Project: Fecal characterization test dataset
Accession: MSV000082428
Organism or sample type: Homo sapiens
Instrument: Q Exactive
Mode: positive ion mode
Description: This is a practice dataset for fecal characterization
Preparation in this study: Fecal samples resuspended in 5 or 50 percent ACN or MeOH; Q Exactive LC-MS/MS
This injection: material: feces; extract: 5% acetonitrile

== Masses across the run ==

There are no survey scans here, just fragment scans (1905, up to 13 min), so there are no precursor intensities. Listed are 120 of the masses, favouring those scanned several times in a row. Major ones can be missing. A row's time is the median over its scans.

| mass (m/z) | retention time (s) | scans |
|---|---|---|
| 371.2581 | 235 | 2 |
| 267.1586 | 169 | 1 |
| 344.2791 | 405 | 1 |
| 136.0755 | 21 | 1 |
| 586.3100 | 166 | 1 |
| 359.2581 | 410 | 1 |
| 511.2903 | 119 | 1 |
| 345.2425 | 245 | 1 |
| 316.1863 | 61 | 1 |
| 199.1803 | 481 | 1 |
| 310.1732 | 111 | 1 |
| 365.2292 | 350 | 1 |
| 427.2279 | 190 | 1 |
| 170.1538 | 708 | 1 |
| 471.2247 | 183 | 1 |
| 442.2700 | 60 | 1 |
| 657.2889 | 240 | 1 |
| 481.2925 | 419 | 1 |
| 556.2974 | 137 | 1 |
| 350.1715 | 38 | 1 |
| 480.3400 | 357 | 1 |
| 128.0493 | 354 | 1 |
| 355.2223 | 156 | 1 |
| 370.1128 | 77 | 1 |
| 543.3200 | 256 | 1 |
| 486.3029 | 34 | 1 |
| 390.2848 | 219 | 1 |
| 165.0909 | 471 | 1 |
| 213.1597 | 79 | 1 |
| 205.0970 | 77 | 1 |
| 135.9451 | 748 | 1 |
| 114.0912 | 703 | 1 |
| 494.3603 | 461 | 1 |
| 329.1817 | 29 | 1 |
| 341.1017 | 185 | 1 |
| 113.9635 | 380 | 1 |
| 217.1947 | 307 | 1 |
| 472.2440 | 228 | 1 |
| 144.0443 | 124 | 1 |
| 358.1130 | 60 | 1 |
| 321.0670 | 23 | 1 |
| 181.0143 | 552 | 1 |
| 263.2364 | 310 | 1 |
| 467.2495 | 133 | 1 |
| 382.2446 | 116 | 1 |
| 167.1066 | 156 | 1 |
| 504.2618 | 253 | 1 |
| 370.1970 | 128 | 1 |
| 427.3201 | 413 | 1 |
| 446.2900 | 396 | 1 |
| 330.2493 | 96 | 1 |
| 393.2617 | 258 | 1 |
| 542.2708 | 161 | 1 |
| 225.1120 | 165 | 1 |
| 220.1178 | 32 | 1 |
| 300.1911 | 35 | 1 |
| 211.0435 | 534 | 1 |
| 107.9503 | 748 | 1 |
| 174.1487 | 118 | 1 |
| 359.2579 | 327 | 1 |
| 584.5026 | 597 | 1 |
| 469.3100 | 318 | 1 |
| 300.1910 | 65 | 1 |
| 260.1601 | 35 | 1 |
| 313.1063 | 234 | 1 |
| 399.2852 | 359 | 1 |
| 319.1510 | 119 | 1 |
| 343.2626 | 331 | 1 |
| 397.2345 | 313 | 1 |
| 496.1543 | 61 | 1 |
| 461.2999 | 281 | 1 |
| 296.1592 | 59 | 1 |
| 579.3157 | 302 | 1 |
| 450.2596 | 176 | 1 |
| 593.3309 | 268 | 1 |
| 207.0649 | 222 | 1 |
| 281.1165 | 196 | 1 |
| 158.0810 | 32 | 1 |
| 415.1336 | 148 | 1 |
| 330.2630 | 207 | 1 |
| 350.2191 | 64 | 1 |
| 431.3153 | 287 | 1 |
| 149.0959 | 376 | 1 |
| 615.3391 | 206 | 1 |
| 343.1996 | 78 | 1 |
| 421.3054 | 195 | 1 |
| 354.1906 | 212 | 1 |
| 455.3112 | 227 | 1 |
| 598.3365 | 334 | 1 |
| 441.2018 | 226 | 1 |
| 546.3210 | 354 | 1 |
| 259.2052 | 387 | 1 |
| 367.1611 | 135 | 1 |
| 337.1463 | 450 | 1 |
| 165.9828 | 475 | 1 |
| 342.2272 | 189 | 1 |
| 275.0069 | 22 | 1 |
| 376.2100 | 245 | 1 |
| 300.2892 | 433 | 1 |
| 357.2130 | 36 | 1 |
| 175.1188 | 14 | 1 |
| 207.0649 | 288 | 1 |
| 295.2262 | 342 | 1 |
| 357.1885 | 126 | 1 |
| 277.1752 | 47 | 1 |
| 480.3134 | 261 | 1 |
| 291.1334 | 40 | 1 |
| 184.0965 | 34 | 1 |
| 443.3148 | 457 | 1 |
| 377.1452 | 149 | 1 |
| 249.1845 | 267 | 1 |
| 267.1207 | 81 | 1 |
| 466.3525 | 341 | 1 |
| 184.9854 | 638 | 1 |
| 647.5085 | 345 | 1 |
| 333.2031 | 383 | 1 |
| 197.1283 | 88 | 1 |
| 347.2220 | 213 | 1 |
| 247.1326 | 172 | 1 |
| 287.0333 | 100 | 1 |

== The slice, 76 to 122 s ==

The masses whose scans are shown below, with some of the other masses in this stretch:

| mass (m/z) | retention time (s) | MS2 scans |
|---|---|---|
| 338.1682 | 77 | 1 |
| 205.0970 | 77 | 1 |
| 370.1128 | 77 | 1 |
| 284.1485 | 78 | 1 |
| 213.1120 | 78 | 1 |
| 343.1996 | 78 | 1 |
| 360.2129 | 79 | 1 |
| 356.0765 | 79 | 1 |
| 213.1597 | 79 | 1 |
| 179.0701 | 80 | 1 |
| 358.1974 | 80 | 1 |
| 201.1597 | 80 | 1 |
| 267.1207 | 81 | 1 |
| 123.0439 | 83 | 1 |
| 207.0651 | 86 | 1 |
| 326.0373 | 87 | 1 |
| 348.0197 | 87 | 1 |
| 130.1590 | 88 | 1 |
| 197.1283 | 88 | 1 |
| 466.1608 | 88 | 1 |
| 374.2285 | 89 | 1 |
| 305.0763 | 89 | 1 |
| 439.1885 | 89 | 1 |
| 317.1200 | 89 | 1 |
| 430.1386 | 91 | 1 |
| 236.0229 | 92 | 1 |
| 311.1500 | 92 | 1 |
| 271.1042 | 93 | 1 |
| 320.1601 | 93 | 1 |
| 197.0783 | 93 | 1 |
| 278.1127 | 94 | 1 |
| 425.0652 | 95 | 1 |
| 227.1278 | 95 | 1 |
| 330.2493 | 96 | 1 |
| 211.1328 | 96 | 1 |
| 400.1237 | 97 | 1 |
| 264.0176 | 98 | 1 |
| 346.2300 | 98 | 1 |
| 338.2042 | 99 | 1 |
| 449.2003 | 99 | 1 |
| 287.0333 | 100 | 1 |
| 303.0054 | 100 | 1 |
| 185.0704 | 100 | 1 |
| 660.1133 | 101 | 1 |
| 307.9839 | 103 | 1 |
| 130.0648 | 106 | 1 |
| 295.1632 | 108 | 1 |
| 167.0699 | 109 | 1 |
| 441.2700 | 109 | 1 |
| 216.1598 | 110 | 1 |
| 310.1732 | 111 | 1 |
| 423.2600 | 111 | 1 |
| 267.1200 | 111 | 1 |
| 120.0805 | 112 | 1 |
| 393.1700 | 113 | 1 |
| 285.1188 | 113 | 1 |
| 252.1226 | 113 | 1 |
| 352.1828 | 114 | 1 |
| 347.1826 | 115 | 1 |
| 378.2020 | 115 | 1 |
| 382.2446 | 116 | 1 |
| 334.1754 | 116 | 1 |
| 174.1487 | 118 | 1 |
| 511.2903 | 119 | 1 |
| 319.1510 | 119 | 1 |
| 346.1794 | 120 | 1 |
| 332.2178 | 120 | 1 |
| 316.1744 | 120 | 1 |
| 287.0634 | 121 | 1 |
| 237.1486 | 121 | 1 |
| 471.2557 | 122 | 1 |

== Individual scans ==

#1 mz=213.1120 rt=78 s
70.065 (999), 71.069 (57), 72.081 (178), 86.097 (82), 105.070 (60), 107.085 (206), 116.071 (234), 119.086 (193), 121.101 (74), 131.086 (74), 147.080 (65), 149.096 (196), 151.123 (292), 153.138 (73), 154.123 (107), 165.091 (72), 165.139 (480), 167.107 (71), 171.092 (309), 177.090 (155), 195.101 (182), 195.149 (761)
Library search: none. Formula: undetermined. Precursor loses H2O to 195.101, 2 H2O to 177.090, CH2O2 + H2O to 149.096. Small ions: 171.092 C11H11N2+, 167.107 C10H15O2+, 165.091 C10H13O2+, 149.096 C10H13O+, 121.101 C9H13+, 119.086 C9H11+, 107.085 C8H11+, 105.070 C8H9+, 72.081 C4H10N+, 70.065 C4H8N+. Commonly read as 70.065 (proline immonium), though other structures fit.

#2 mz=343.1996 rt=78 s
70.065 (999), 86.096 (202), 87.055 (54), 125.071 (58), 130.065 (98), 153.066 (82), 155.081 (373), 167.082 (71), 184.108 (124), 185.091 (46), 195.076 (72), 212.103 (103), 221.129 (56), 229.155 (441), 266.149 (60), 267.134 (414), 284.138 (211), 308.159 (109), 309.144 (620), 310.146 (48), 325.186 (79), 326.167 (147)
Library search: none. Formula: undetermined. Small ions: 167.082 C8H11N2O2+, 155.081 C7H11N2O2+, 153.066 C7H9N2O2+, 130.065 C9H8N+, 125.071 C6H9N2O+, 87.055 C3H7N2O+, 86.096 C5H12N+, 70.065 C4H8N+. Commonly read as 86.096 (leucine or isoleucine immonium), 70.065 (proline immonium), though other structures fit.

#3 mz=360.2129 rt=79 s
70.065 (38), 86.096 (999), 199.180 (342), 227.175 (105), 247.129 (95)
Ion C16H30N3O6+, likely [M+H]+ of C16H29N3O6; structure open.
Chance of each structure for C16H29N3O6 [M+H]+:
  Ile-Ile-Asp, CCC(C)C(N)C(=O)NC(C(=O)NC(CC(=O)O)C(=O)O)C(C)CC, p=11%
  Ile-Leu-Asp, CCC(C)C(N)C(=O)NC(CC(C)C)C(=O)NC(CC(=O)O)C(=O)O, p=9%
  Leu-Ile-Asp, CCC(C)C(NC(=O)C(N)CC(C)C)C(=O)NC(CC(=O)O)C(=O)O, p=8%
  Leu-Leu-Asp, CC(C)CC(N)C(=O)NC(CC(C)C)C(=O)NC(CC(=O)O)C(=O)O, p=6%
  none of these, p=66%
Assigned peaks:
  247.129: C10H19N2O5+
  227.175: C12H23N2O2+
  199.180: C11H23N2O+
  86.096: C5H12N+

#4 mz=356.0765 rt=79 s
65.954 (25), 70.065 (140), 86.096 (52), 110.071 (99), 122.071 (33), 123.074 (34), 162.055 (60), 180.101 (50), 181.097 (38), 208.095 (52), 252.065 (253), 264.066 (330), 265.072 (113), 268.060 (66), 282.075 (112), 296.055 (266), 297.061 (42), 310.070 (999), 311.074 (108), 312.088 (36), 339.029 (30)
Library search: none. Formula candidates: C18H14NO7+, score 0.86. Top candidate: [M+H]+ of C18H13NO7. Under C18H14NO7+: fragments: 310.070 C17H12NO5+, 296.055 C16H10NO5+, 282.075 C16H12NO4+, 268.060 C15H10NO4+, 264.066 C16H10NO3+, 252.065 C15H10NO3+, 162.055 C9H8NO2+. Precursor loses CH2O2 to 310.070, C2H4O2 to 296.055, C2H2O3 to 282.075.

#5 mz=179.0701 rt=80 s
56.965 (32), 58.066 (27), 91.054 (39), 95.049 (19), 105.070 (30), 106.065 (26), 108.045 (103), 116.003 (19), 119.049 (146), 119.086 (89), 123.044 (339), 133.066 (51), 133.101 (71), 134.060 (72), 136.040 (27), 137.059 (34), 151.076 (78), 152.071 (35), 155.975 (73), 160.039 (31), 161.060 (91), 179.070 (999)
Ion C10H11O3+, likely [M+H]+ of C10H10O3; structure open.
Chance of each structure:
  Coniferyl aldehyde, COc1cc(C=CC=O)ccc1O as [M+H]+, p=7%
  3-(3-hydroxy-4-methoxyphenyl)prop-2-enal, COc1ccc(C=CC=O)cc1O as [M+H]+, p=4%
  3-(3,4-dihydroxyphenyl)-2-methylpropanoic acid, CC(Cc1ccc(O)c(O)c1)C(=O)O as [M+H-H2O]+, p=3%
  none of these, p=86%
Assigned peaks:
  179.070: precursor
  161.060: C10H9O2+
  151.076: C9H11O2+
  137.059: C8H9O2+
  133.066: C9H9O+
  123.044: C7H7O2+
  119.049: C8H7O+
  105.070: C8H9+
  95.049: C6H7O+
  91.054: C7H7+

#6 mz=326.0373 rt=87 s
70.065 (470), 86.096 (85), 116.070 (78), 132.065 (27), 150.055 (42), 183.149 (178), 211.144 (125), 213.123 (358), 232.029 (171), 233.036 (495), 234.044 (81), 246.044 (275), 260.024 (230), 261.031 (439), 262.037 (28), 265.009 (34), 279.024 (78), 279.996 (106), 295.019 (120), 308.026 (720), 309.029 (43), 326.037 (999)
Tentatively Urothion, CSc1c(C(O)CO)sc2nc3nc(N)[nH]c(=O)c3nc12 (C11H11N5O3S2, [M+H]+).
Chance of each structure for C11H11N5O3S2 [M+H]+:
  Urothion, CSc1c(C(O)CO)sc2nc3nc(N)[nH]c(=O)c3nc12, p=69%
  none of these, p=31%
Assigned peaks:
  326.037: precursor
  308.026: C11H10N5O2S2+
  295.019: C10H9N5O2S2+•
  279.996: C9H6N5O2S2+
  279.024: C10H9N5OS2+•
  261.031: C10H7N5O2S+•
  260.024: C10H6N5O2S+
  246.044: C10H8N5OS+
  234.044: C9H8N5OS+
  233.036: C9H7N5OS+•
  232.029: C9H6N5OS+
  150.055: C8H8NO2+
  70.065: C4H8N+

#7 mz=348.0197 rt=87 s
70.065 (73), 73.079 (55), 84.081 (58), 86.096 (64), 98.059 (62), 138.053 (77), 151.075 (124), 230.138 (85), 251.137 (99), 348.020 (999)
Elutes with scan 6, and the two masses fit one molecule, C11H11N5O3S2, as [M+H]+ there and [M+Na]+ here. So this ion is probably C11H11N5NaO3S2+.

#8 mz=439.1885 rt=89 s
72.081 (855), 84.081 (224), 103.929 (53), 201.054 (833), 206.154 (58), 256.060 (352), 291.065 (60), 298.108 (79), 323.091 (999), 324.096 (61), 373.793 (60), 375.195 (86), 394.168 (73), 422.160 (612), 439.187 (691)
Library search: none. Formula candidates: C20H29FN4O4P+, score 0.89. Under C20H29FN4O4P+: peaks explained: 394.168 C19H26FN3O3P+, 323.091 C13H16N4O4P+, 84.081 C5H10N+, 72.081 C4H10N+.

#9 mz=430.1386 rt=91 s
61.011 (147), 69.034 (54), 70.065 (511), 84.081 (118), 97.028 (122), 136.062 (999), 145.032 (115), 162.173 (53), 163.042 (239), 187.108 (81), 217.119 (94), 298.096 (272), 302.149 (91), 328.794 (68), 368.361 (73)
Ion C16H24N5O7S+, likely [M+H]+ of C16H23N5O7S; structure open. A better scan would help confirm this.
Chance of each structure for C16H23N5O7S [M+H]+:
  CSCC1OC(n2cnc3c(NC4OC(CO)C(O)C4O)ncnc32)C(O)C1O (in silico), p=14%
  none of these, p=86%
Assigned peaks:
  298.096: C11H16N5O3S+
  217.119: C9H17N2O4+
  187.108: C8H15N2O3+
  163.042: C6H11O3S+
  145.032: C6H9O2S+
  136.062: C5H6N5+
  97.028: C5H5O2+
  84.081: C5H10N+
  70.065: C4H8N+
  69.034: C4H5O+
  61.011: C2H5S+

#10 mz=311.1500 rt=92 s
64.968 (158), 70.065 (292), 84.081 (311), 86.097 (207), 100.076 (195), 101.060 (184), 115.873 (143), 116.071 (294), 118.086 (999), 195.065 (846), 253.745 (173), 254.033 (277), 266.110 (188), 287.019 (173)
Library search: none. Formula: undetermined. Small ions: 118.086 C5H12NO2+, 101.060 C5H9O2+, 100.076 C5H10NO+, 86.097 C5H12N+, 84.081 C5H10N+, 70.065 C4H8N+. Commonly read as 86.097 (leucine or isoleucine immonium), 84.081 (lysine or pipecolate immonium), 70.065 (proline immonium), though other structures fit.

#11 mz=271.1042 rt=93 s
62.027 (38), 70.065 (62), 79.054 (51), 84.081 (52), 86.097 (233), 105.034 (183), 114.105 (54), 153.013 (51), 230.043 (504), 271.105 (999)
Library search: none. Formula: undetermined. Small ions: 86.097 C5H12N+, 84.081 C5H10N+, 79.054 C6H7+, 70.065 C4H8N+. Commonly read as 86.097 (leucine or isoleucine immonium), though other structures fit.

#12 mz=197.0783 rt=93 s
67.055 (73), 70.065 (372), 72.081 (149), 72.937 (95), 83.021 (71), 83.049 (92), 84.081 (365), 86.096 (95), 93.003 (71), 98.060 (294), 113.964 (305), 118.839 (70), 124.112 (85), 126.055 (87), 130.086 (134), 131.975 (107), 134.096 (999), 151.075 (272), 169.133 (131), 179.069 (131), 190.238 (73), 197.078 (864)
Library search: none. Formula: undetermined. Small ions: 130.086 C6H12NO2+, 126.055 C6H8NO2+, 83.049 C5H7O+, 67.055 C5H7+.

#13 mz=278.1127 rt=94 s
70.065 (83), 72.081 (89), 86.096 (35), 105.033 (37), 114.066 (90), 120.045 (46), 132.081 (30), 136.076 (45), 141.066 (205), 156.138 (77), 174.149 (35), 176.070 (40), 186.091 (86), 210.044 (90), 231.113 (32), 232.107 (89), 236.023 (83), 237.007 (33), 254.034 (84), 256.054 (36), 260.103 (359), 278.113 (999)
Best ion formula, uncertain: C13H16N3O4+.
Assigned peaks:
  278.113: precursor
  260.103: C13H14N3O3+
  232.107: C12H14N3O2+
  186.091: C12H12NO+
  176.070: C10H10NO2+
  141.066: C6H9N2O2+
  136.076: C8H10NO+
  132.081: C9H10N+
  120.045: C7H6NO+
  114.066: C4H8N3O+
  105.033: C7H5O+
  86.096: C5H12N+
  72.081: C4H10N+
  70.065: C4H8N+

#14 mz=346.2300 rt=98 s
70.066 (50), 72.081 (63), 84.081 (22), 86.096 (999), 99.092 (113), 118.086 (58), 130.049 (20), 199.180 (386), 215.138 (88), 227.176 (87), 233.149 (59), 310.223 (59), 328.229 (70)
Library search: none. Formula: undetermined. Small ions: 118.086 C5H12NO2+, 99.092 C5H11N2+, 86.096 C5H12N+, 72.081 C4H10N+. Commonly read as 86.096 (leucine or isoleucine immonium), though other structures fit.

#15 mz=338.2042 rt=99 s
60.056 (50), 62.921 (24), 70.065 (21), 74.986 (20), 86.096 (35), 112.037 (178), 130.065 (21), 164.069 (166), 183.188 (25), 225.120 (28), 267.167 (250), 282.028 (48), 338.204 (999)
Ion C15H29N3NaO4+, likely [M+Na]+ of C15H29N3O4; structure open. A better scan would help confirm this.
Chance of each structure for C15H29N3O4 [M+Na]+:
  CC(C)C(N)C(=O)NC(C(=O)NC(C(=O)O)C(C)C)C(C)C, p=30%
  none of these, p=70%
Assigned peaks:
  338.204: precursor
  267.167: C12H24N2NaO3+
  164.069: C7H11NNaO2+
  130.065: C9H8N+
  112.037: C3H7NNaO2+
  86.096: C5H12N+
  70.065: C4H8N+

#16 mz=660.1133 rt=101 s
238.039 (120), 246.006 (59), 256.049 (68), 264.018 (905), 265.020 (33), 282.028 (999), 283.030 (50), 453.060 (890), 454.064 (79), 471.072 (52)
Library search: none. Formula candidates: C30H28Cl2N3O10+, score 0.10.

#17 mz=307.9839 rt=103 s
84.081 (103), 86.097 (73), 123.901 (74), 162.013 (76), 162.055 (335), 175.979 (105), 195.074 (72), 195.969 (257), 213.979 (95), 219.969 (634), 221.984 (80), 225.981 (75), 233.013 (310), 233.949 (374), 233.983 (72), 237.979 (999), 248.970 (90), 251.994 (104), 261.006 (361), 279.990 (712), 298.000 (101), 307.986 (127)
Reads as inorganic or metal-containing ion.

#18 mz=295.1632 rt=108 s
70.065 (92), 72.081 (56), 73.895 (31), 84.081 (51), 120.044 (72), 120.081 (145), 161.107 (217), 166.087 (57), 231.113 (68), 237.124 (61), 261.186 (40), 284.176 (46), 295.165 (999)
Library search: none. Formula: undetermined. Small ions: 161.107 C10H13N2+, 84.081 C5H10N+, 72.081 C4H10N+, 70.065 C4H8N+. Commonly read as 84.081 (lysine or pipecolate immonium), 70.065 (proline immonium), though other structures fit.

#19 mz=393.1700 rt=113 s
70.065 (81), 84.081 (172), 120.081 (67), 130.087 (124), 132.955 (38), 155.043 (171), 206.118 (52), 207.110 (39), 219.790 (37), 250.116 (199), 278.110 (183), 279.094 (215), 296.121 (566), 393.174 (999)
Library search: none. Formula: undetermined. Small ions: 120.081 C8H10N+, 84.081 C5H10N+, 70.065 C4H8N+. Commonly read as 84.081 (lysine or pipecolate immonium), though other structures fit.

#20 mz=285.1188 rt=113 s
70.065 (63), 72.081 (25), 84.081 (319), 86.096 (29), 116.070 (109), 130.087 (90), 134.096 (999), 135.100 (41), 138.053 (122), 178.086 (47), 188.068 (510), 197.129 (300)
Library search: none. Formula candidates: C11H17N4O5+, score 0.74. Top candidate: [M+H]+ of C11H16N4O5. Under C11H17N4O5+: peaks explained: 197.129 C10H17N2O2+, 178.086 C10H12NO2+, 134.096 C9H12N+, 130.087 C6H12NO2+, 116.070 C5H10NO2+, 84.081 C5H10N+, 70.065 C4H8N+.

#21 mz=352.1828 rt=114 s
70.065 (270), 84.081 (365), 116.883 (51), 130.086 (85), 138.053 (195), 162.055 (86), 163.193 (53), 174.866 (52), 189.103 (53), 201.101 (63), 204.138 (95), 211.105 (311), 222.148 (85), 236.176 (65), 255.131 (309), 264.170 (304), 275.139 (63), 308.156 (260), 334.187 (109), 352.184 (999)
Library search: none. Formula: undetermined. Small ions: 130.086 C6H12NO2+, 84.081 C5H10N+, 70.065 C4H8N+. Commonly read as 84.081 (lysine or pipecolate immonium), 70.065 (proline immonium), though other structures fit.

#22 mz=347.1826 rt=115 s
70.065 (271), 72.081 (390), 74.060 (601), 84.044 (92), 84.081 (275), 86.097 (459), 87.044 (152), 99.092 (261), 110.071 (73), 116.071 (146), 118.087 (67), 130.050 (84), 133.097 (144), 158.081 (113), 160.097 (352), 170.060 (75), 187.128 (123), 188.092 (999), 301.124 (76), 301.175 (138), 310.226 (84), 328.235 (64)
Best ion formula, uncertain: C15H28N3O4S+. The selected precursor is its M+1 isotope peak.

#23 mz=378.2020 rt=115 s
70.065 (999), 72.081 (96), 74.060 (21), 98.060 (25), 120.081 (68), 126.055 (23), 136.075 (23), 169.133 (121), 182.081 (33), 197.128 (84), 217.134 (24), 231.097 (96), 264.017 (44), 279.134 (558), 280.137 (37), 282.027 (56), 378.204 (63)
[M+H]+ of C19H27N3O5; a weak lead is Val-Pro-Tyr, CC(C)C(N)C(=O)N1CCCC1C(=O)NC(Cc1ccc(O)cc1)C(=O)O or something close to it. Likely class: Carboxylic acids and derivatives. A better scan would help confirm this.
Assigned peaks:
  378.204: precursor
  279.134: C14H19N2O4+
  231.097: C9H15N2O5+
  197.128: C10H17N2O2+
  169.133: C9H17N2O+
  120.081: C8H10N+
  72.081: C4H10N+
  70.065: C4H8N+

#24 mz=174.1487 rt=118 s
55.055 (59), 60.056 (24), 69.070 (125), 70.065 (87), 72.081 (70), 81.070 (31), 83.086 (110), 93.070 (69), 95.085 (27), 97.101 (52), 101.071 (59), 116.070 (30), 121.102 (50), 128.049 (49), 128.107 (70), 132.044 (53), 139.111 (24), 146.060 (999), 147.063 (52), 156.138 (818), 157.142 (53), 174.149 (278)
The ion is C9H20NO2+.
Assigned peaks:
  174.149: precursor
  156.138: C9H18NO+
  128.107: C7H14NO+
  121.102: C9H13+
  97.101: C7H13+
  93.070: C7H9+
  83.086: C6H11+
  72.081: C4H10N+
  70.065: C4H8N+
  69.070: C5H9+
  55.055: C4H7+

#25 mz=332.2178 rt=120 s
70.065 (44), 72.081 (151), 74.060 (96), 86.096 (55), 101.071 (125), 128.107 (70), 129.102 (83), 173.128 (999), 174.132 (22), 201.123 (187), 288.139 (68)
Ion C15H30N3O5+, likely [M+H]+ of C15H29N3O5; structure open. Likely class: Carboxylic acids and derivatives.
Chance of each structure for C15H29N3O5 [M+H]+:
  Thr-Val-Leu, CC(C)CC(NC(=O)C(NC(=O)C(N)C(C)O)C(C)C)C(=O)O, p=21%
  Thr-Val-Ile, CCC(C)C(NC(=O)C(NC(=O)C(N)C(C)O)C(C)C)C(=O)O, p=9%
  none of these, p=70%
Assigned peaks:
  201.123: C9H17N2O3+
  173.128: C8H17N2O2+
  129.102: C6H13N2O+
  128.107: C7H14NO+
  101.071: C4H9N2O+
  86.096: C5H12N+
  74.060: C3H8NO+
  72.081: C4H10N+
  70.065: C4H8N+

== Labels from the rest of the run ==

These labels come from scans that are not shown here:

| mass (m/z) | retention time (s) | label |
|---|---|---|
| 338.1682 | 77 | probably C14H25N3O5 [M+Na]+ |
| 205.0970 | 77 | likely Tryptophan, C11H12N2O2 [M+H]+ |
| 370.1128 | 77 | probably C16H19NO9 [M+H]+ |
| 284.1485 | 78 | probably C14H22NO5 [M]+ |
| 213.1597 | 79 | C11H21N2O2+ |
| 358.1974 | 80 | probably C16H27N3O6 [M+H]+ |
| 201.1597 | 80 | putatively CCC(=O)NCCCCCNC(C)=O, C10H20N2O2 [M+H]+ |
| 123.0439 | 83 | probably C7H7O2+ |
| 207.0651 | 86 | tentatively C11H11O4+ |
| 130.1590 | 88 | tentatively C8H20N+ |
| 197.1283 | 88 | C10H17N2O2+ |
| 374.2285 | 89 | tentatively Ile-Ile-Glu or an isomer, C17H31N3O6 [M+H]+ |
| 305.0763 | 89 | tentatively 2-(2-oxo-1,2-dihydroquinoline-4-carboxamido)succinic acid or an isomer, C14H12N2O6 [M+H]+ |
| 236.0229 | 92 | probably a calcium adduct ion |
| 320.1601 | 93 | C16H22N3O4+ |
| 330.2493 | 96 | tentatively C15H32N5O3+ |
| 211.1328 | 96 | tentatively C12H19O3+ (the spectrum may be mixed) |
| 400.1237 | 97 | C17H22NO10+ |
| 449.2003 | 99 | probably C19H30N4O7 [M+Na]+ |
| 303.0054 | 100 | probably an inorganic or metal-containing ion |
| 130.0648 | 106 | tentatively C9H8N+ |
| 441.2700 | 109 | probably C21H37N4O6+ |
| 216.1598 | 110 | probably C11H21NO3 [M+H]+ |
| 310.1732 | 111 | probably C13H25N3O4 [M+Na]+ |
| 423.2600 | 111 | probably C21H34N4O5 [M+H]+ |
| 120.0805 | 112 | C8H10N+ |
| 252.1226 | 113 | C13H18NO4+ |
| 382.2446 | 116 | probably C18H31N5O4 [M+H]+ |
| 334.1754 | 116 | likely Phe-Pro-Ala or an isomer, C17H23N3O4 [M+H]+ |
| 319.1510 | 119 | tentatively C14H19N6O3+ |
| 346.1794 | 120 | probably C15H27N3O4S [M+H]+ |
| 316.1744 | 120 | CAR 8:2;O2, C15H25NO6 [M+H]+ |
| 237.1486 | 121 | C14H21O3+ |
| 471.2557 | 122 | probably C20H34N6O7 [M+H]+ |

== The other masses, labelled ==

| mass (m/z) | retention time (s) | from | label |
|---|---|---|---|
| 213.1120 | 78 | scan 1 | not assigned |
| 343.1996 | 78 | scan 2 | not assigned |
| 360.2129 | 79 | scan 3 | probably C16H29N3O6 [M+H]+ |
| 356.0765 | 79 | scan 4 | not assigned |
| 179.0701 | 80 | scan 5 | probably C10H10O3 [M+H]+ |
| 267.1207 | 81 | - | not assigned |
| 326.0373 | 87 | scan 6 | tentatively Urothion, C11H11N5O3S2 [M+H]+ |
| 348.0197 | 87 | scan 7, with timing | probably [M+Na]+ of the molecule that gives 326.0373 (tentatively Urothion) |
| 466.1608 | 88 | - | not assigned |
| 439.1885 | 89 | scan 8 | not assigned |
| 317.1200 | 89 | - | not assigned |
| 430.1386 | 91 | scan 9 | probably C16H23N5O7S [M+H]+ |
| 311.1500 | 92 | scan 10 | not assigned |
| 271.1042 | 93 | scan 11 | not assigned |
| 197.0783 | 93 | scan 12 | not assigned |
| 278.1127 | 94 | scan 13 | tentatively C13H16N3O4+ |
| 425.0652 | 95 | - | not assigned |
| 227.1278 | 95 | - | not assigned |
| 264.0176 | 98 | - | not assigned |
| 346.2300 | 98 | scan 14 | not assigned |
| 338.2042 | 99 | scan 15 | probably C15H29N3O4 [M+Na]+ |
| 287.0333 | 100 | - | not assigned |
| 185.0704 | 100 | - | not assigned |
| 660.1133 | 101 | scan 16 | not assigned |
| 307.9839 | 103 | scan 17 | probably an inorganic or metal-containing ion |
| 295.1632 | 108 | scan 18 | not assigned |
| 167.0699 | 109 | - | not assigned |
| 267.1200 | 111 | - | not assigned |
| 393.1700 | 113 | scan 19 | not assigned |
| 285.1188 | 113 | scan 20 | not assigned |
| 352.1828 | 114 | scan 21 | not assigned |
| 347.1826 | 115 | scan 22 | perhaps an isotope peak of C15H28N3O4S+ |
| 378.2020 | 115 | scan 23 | tentatively Val-Pro-Tyr or an isomer, C19H27N3O5 [M+H]+ |
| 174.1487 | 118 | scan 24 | C9H20NO2+ |
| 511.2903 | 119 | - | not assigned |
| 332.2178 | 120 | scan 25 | probably C15H29N3O5 [M+H]+ |
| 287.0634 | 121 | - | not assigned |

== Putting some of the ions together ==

- At 87 s, 2 masses probably come from one molecule, tentatively Urothion (C11H11N5O3S2): 326.0373 [M+H]+ and 348.0197 [M+Na]+.